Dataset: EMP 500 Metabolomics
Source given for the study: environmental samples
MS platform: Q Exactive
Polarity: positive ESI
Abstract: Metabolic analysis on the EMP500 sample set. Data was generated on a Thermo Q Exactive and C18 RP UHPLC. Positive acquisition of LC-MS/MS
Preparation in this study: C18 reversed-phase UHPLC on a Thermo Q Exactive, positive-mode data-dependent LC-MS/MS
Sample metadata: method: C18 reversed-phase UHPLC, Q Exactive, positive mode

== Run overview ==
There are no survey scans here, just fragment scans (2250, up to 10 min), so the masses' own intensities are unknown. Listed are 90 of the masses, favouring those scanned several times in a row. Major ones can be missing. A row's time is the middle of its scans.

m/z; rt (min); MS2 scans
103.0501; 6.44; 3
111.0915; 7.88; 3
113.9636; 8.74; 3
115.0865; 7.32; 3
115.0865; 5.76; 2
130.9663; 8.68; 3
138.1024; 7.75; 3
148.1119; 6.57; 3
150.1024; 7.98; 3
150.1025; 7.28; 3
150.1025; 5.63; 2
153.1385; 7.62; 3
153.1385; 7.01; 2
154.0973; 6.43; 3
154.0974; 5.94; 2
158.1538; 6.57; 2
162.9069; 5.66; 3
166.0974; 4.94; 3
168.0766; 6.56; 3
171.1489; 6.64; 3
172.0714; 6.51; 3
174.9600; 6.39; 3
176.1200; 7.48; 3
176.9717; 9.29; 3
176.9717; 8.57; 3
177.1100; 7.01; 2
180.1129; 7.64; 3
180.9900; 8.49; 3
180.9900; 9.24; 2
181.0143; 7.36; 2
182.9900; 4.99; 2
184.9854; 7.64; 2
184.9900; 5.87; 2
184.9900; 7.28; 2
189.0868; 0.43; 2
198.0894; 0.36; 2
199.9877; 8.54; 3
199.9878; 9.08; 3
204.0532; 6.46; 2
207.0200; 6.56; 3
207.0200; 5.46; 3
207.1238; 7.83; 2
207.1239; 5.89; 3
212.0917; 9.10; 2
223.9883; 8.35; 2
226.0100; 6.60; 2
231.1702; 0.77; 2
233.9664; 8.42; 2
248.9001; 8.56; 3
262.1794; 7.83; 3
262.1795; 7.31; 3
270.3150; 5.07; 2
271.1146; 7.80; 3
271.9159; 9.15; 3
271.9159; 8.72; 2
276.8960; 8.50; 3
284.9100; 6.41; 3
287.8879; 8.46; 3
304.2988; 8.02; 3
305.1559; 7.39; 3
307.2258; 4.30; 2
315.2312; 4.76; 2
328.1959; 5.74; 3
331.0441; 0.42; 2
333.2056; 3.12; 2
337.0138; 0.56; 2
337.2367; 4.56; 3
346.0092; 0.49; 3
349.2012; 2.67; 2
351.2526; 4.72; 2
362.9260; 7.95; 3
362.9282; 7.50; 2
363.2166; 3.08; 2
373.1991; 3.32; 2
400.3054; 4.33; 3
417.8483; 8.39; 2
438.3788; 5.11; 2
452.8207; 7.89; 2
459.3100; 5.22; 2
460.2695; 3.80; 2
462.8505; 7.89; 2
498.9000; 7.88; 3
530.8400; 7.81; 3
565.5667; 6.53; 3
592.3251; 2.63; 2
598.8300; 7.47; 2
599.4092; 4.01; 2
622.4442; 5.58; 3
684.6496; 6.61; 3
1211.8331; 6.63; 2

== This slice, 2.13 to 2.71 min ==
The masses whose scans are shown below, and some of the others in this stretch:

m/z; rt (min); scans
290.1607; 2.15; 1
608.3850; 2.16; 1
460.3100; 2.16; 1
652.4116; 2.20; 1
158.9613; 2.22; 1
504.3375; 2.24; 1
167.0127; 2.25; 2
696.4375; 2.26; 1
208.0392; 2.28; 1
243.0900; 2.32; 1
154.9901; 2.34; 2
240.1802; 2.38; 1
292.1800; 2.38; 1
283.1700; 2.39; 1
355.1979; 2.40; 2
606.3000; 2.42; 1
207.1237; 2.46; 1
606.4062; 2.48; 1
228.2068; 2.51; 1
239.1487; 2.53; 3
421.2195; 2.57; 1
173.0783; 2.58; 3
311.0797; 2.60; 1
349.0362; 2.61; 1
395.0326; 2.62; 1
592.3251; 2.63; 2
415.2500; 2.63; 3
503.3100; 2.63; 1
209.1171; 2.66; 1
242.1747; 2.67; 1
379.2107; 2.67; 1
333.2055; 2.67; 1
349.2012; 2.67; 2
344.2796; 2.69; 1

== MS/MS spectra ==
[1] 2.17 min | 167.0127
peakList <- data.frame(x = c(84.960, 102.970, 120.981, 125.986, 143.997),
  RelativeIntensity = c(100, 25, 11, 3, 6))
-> Reads as inorganic or metal-containing ion. Estimated probability 0.80.

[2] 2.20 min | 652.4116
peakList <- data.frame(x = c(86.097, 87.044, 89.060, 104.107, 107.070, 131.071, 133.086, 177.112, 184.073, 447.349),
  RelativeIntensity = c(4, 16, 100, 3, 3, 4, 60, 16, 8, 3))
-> Tentative: HO-PEG14-OH (C28H58O15, [M+NH4]+), OCCOCCOCCOCCOCCOCCOCCOCCOCCOCCOCCOCCOCCOCCO, or a close isomer.
Annotated peaks:
m/z 87.044 C4H7O2+
m/z 89.060 C4H9O2+
m/z 131.071 C6H11O3+
m/z 133.086 C6H13O3+
m/z 177.112 C8H17O4+

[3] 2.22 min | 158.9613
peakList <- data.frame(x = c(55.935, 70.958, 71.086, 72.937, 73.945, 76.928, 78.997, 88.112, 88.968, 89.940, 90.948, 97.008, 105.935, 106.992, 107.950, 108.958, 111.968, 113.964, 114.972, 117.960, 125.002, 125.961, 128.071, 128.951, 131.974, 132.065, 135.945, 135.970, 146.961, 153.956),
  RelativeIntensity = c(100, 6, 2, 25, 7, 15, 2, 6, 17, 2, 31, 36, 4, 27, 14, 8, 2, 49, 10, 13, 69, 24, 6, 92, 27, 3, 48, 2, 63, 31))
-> Reads as salt cluster ion. Estimated probability 0.80.

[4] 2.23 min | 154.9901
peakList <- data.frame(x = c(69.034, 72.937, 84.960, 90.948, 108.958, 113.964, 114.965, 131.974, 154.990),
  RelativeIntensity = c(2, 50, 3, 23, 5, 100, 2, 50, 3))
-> Reads as inorganic or metal-containing ion. Estimated probability 0.80.

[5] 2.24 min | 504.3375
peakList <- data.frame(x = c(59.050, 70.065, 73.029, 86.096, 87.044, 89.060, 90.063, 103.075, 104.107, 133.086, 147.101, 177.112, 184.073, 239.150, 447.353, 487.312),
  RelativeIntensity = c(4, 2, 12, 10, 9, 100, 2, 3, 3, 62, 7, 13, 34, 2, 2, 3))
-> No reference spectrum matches. No confident formula. Fragments with one fitting formula: 89.060 C4H9O2+, 87.044 C4H7O2+, 86.096 C5H12N+, 73.029 C3H5O2+. Often a marker: 89.060 (polyethylene glycol unit); isomers are possible.

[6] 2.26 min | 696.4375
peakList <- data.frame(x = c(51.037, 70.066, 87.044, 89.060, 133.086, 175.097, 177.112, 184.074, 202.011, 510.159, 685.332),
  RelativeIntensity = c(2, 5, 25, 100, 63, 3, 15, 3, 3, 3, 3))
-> Likely HO-PEG15-OH, OCCOCCOCCOCCOCCOCCOCCOCCOCCOCCOCCOCCOCCOCCOCCO (C30H62O16, [M+NH4]+). Estimated probability 0.89. Likely class: Organooxygen compounds.
Annotated peaks:
m/z 87.044 C4H7O2+
m/z 89.060 C4H9O2+
m/z 133.086 C6H13O3+
m/z 177.112 C8H17O4+
Candidates for C30H62O16 [M+NH4]+, with the chance of each:
HO-PEG15-OH, OCCOCCOCCOCCOCCOCCOCCOCCOCCOCCOCCOCCOCCOCCOCCO (89%)
not listed (11%)

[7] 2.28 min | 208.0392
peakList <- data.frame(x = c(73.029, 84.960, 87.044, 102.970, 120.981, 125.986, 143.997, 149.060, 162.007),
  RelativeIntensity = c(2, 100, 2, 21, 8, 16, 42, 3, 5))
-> Reads as calcium adduct ion (CaC7H10N3O2+). Estimated probability 0.80.

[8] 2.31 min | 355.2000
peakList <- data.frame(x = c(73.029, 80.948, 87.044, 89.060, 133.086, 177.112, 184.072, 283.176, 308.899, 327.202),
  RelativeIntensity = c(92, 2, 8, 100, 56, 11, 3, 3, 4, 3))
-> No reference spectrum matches. Tentative formulas, best first: C17H33NaO4P+, score 0.20. Fragments with one fitting formula: 133.086 C6H13O3+, 89.060 C4H9O2+, 87.044 C4H7O2+, 73.029 C3H5O2+. Often a marker: 133.086 (polyethylene glycol unit), 89.060 (polyethylene glycol unit); isomers are possible.

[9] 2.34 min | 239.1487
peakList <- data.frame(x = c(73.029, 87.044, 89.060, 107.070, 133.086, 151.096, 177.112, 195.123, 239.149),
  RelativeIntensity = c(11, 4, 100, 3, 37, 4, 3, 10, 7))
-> Likely pentaethylene glycol, OCCOCCOCCOCCOCCO (C10H22O6, [M+H]+). Estimated probability 0.88. Likely class: Organooxygen compounds.
Annotated peaks:
m/z 73.029 C3H5O2+
m/z 89.060 C4H9O2+
m/z 133.086 C6H13O3+
m/z 151.096 C6H15O4+
m/z 195.123 C8H19O5+
m/z 239.149 C10H23O6+ (precursor)
Candidates for C10H22O6 [M+H]+, with the chance of each:
pentaethylene glycol, OCCOCCOCCOCCOCCO (88%)
not listed (12%)

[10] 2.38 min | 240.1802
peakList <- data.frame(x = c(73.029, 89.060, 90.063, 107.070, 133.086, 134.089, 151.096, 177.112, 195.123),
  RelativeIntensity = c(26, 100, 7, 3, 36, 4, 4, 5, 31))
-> [M+NH4]+ of C10H22O5; best candidate, uncertain: 3,6,9,12-Tetraoxatetradecan-1-ol, CCOCCOCCOCCOCCO. Estimated probability 0.54. Likely class: Organooxygen compounds.
Annotated peaks:
m/z 73.029 C3H5O2+
m/z 89.060 C4H9O2+
m/z 151.096 C6H15O4+
m/z 177.112 C8H17O4+
m/z 195.123 C8H19O5+
Candidates for C10H22O5 [M+NH4]+, with the chance of each:
3,6,9,12-Tetraoxatetradecan-1-ol, CCOCCOCCOCCOCCO (54%)
not listed (46%)

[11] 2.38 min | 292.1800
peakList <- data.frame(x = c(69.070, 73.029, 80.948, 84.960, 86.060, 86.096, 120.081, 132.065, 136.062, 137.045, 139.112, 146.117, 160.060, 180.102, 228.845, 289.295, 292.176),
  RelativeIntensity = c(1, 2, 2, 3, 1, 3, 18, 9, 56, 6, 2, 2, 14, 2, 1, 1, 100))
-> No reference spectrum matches. No confident formula. Fragments with one fitting formula: 120.081 C8H10N+, 86.096 C5H12N+. Often a marker: 120.081 (phenylalanine immonium); isomers are possible.

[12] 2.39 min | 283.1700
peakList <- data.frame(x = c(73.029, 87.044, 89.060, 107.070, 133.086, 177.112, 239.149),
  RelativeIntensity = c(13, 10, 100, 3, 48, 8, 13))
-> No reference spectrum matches. No confident formula. Fragments with one fitting formula: 89.060 C4H9O2+, 87.044 C4H7O2+, 73.029 C3H5O2+. Often a marker: 89.060 (polyethylene glycol unit); isomers are possible.

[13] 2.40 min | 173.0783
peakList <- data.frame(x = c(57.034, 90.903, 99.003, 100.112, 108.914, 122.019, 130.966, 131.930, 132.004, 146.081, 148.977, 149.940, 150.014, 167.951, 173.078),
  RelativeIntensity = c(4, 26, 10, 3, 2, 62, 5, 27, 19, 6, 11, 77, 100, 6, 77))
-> Ion formula probably C6H14NaO4+. A better scan would help confirm this. Some main peaks are unassigned, so the spectrum may be mixed.

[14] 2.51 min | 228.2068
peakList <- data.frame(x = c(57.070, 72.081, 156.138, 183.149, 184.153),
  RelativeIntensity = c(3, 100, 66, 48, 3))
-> Ion formula C12H26N3O+; adduct and structure open. Estimated probability 0.92.
Annotated peaks:
m/z 72.081 C4H10N+
m/z 156.138 C9H18NO+
m/z 183.149 C10H19N2O+

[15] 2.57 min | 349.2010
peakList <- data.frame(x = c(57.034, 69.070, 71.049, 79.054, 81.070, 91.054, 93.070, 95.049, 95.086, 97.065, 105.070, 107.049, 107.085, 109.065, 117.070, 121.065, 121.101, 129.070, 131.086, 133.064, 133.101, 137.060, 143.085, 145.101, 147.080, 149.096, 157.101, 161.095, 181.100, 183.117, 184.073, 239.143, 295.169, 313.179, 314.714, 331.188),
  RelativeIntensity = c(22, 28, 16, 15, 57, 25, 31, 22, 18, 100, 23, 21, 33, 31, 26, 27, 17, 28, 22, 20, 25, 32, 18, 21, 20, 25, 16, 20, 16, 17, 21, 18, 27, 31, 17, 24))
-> Ion C20H29O5+, likely [M+H]+ of C20H28O5; structure open. Estimated probability 0.80.
Annotated peaks:
m/z 57.034 C3H5O+
m/z 69.070 C5H9+
m/z 71.049 C4H7O+
m/z 79.054 C6H7+
m/z 81.070 C6H9+
m/z 91.054 C7H7+
m/z 93.070 C7H9+
m/z 95.049 C6H7O+
m/z 95.086 C7H11+
m/z 97.065 C6H9O+
m/z 105.070 C8H9+
m/z 107.049 C7H7O+
m/z 107.085 C8H11+
m/z 109.065 C7H9O+
m/z 117.070 C9H9+
m/z 121.065 C8H9O+
m/z 121.101 C9H13+
m/z 129.070 C10H9+
m/z 131.086 C10H11+
m/z 133.064 C9H9O+
m/z 133.101 C10H13+
m/z 137.060 C8H9O2+
m/z 143.085 C11H11+
m/z 145.101 C11H13+
m/z 147.080 C10H11O+
m/z 149.096 C10H13O+
m/z 157.101 C12H13+
m/z 183.117 C14H15+
m/z 239.143 C17H19O+
m/z 295.169 C20H23O2+
m/z 313.179 C20H25O3+

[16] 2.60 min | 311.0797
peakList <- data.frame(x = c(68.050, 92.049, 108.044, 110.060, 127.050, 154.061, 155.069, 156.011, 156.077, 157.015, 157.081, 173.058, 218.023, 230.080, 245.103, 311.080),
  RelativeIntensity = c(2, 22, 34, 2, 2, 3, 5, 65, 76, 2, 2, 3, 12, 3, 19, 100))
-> Sulfadimethoxine, C12H14N4O4S, [M+H]+, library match (level 2). SMILES COc1cc(NS(=O)(=O)c2ccc(N)cc2)nc(OC)n1 Ambiguous: Sulfadoxine (COc1ncnc(NS(=O)(=O)c2ccc(N)cc2)c1OC) fits too. Class: Benzenoids > Benzene and substituted derivatives.
Annotated peaks:
m/z 92.049 C6H6N+
m/z 108.044 C6H6NO+
m/z 110.060 C6H8NO+
m/z 127.050 C5H7N2O2+
m/z 154.061 C6H8N3O2+
m/z 156.011 C6H6NO2S+
m/z 156.077 C6H10N3O2+
m/z 218.023 C6H8N3O4S+
m/z 245.103 C12H13N4O2+
m/z 311.080 C12H15N4O4S+ (precursor)

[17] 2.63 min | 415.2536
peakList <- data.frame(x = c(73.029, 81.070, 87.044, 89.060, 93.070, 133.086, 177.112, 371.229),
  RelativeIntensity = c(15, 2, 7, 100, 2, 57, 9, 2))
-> Tentative: Nonaethylene glycol (C18H38O10, [M+H]+), OCCOCCOCCOCCOCCOCCOCCOCCOCCO, or a close isomer. Belongs to Organic oxygen compounds > Organooxygen compounds.
Annotated peaks:
m/z 87.044 C4H7O2+
m/z 89.060 C4H9O2+
m/z 133.086 C6H13O3+
m/z 177.112 C8H17O4+
m/z 371.229 C16H35O9+

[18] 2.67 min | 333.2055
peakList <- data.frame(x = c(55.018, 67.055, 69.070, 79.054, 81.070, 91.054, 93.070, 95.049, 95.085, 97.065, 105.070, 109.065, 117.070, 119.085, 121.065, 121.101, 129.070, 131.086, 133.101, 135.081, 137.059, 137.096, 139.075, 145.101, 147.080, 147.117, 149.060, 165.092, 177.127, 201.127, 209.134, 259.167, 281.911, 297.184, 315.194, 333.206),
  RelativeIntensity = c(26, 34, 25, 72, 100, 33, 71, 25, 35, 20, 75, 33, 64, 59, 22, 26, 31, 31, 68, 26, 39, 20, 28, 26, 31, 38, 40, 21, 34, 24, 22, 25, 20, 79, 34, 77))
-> Ion formula C20H29O4+; adduct and structure open. Estimated probability 1.00.
Annotated peaks:
m/z 55.018 C3H3O+
m/z 67.055 C5H7+
m/z 69.070 C5H9+
m/z 79.054 C6H7+
m/z 81.070 C6H9+
m/z 91.054 C7H7+
m/z 93.070 C7H9+
m/z 95.049 C6H7O+
m/z 95.085 C7H11+
m/z 97.065 C6H9O+
m/z 105.070 C8H9+
m/z 109.065 C7H9O+
m/z 117.070 C9H9+
m/z 119.085 C9H11+
m/z 121.065 C8H9O+
m/z 121.101 C9H13+
m/z 129.070 C10H9+
m/z 131.086 C10H11+
m/z 133.101 C10H13+
m/z 135.081 C9H11O+
m/z 137.059 C8H9O2+
m/z 137.096 C9H13O+
m/z 139.075 C8H11O2+
m/z 145.101 C11H13+
m/z 147.080 C10H11O+
m/z 147.117 C11H15+
m/z 149.060 C9H9O2+
m/z 165.092 C10H13O2+
m/z 177.127 C12H17O+
m/z 201.127 C14H17O+
m/z 297.184 C20H25O2+
m/z 315.194 C20H27O3+
m/z 333.206 C20H29O4+ (precursor)

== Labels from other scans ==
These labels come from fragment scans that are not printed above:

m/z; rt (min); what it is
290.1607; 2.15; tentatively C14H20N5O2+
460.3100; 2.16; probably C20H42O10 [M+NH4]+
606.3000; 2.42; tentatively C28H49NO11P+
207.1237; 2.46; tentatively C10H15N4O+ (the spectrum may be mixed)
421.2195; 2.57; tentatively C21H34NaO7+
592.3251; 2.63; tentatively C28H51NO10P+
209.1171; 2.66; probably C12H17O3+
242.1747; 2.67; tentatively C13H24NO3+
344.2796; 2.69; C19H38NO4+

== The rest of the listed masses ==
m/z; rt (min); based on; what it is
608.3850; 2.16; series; probably an ethoxylated polymer, one of a series 44.026 Da apart in neutral mass
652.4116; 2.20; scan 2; tentatively HO-PEG14-OH or an isomer, C28H58O15 [M+NH4]+, usually a lab contaminant
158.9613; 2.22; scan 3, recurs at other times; probably a salt cluster ion (perhaps background, or a peak's tail)
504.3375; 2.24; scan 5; not assigned
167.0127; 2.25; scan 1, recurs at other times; probably an inorganic or metal-containing ion (perhaps background, or a peak's tail)
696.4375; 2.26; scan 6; likely HO-PEG15-OH, C30H62O16 [M+NH4]+, usually a lab contaminant
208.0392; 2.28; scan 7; probably a calcium adduct ion
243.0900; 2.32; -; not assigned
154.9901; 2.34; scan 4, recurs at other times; probably an inorganic or metal-containing ion (perhaps background, or a peak's tail)
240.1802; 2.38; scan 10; tentatively 3,6,9,12-Tetraoxatetradecan-1-ol, C10H22O5 [M+NH4]+, usually a lab contaminant
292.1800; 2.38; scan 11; not assigned
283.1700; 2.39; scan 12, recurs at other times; not assigned (perhaps background, or a peak's tail)
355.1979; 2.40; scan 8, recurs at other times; not assigned (perhaps background, or a peak's tail)
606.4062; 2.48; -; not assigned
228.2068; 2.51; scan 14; C12H26N3O+
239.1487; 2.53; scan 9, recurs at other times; likely pentaethylene glycol, C10H22O6 [M+H]+, usually a lab contaminant (perhaps background, or a peak's tail)
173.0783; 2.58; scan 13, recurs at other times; tentatively C6H14NaO4+ (the spectrum may be mixed) (perhaps background, or a peak's tail)
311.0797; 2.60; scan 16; putatively Sulfadimethoxine or an isomer, C12H14N4O4S [M+H]+, often an added standard
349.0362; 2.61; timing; probably [M+K]+ of the molecule that gives 311.0797 (putatively Sulfadimethoxine or an isomer), often an added standard
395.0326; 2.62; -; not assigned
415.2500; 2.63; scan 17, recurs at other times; tentatively Nonaethylene glycol or an isomer, C18H38O10 [M+H]+, usually a lab contaminant (perhaps background, or a peak's tail)
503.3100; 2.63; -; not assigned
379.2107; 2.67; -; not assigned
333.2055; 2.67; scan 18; C20H29O4+
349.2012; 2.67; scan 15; probably C20H28O5 [M+H]+

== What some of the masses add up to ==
- At 2.60 min, 2 masses probably come from one molecule, putatively Sulfadimethoxine or an isomer (C12H14N4O4S), often an added standard: 311.0797 [M+H]+ and 349.0362 [M+K]+.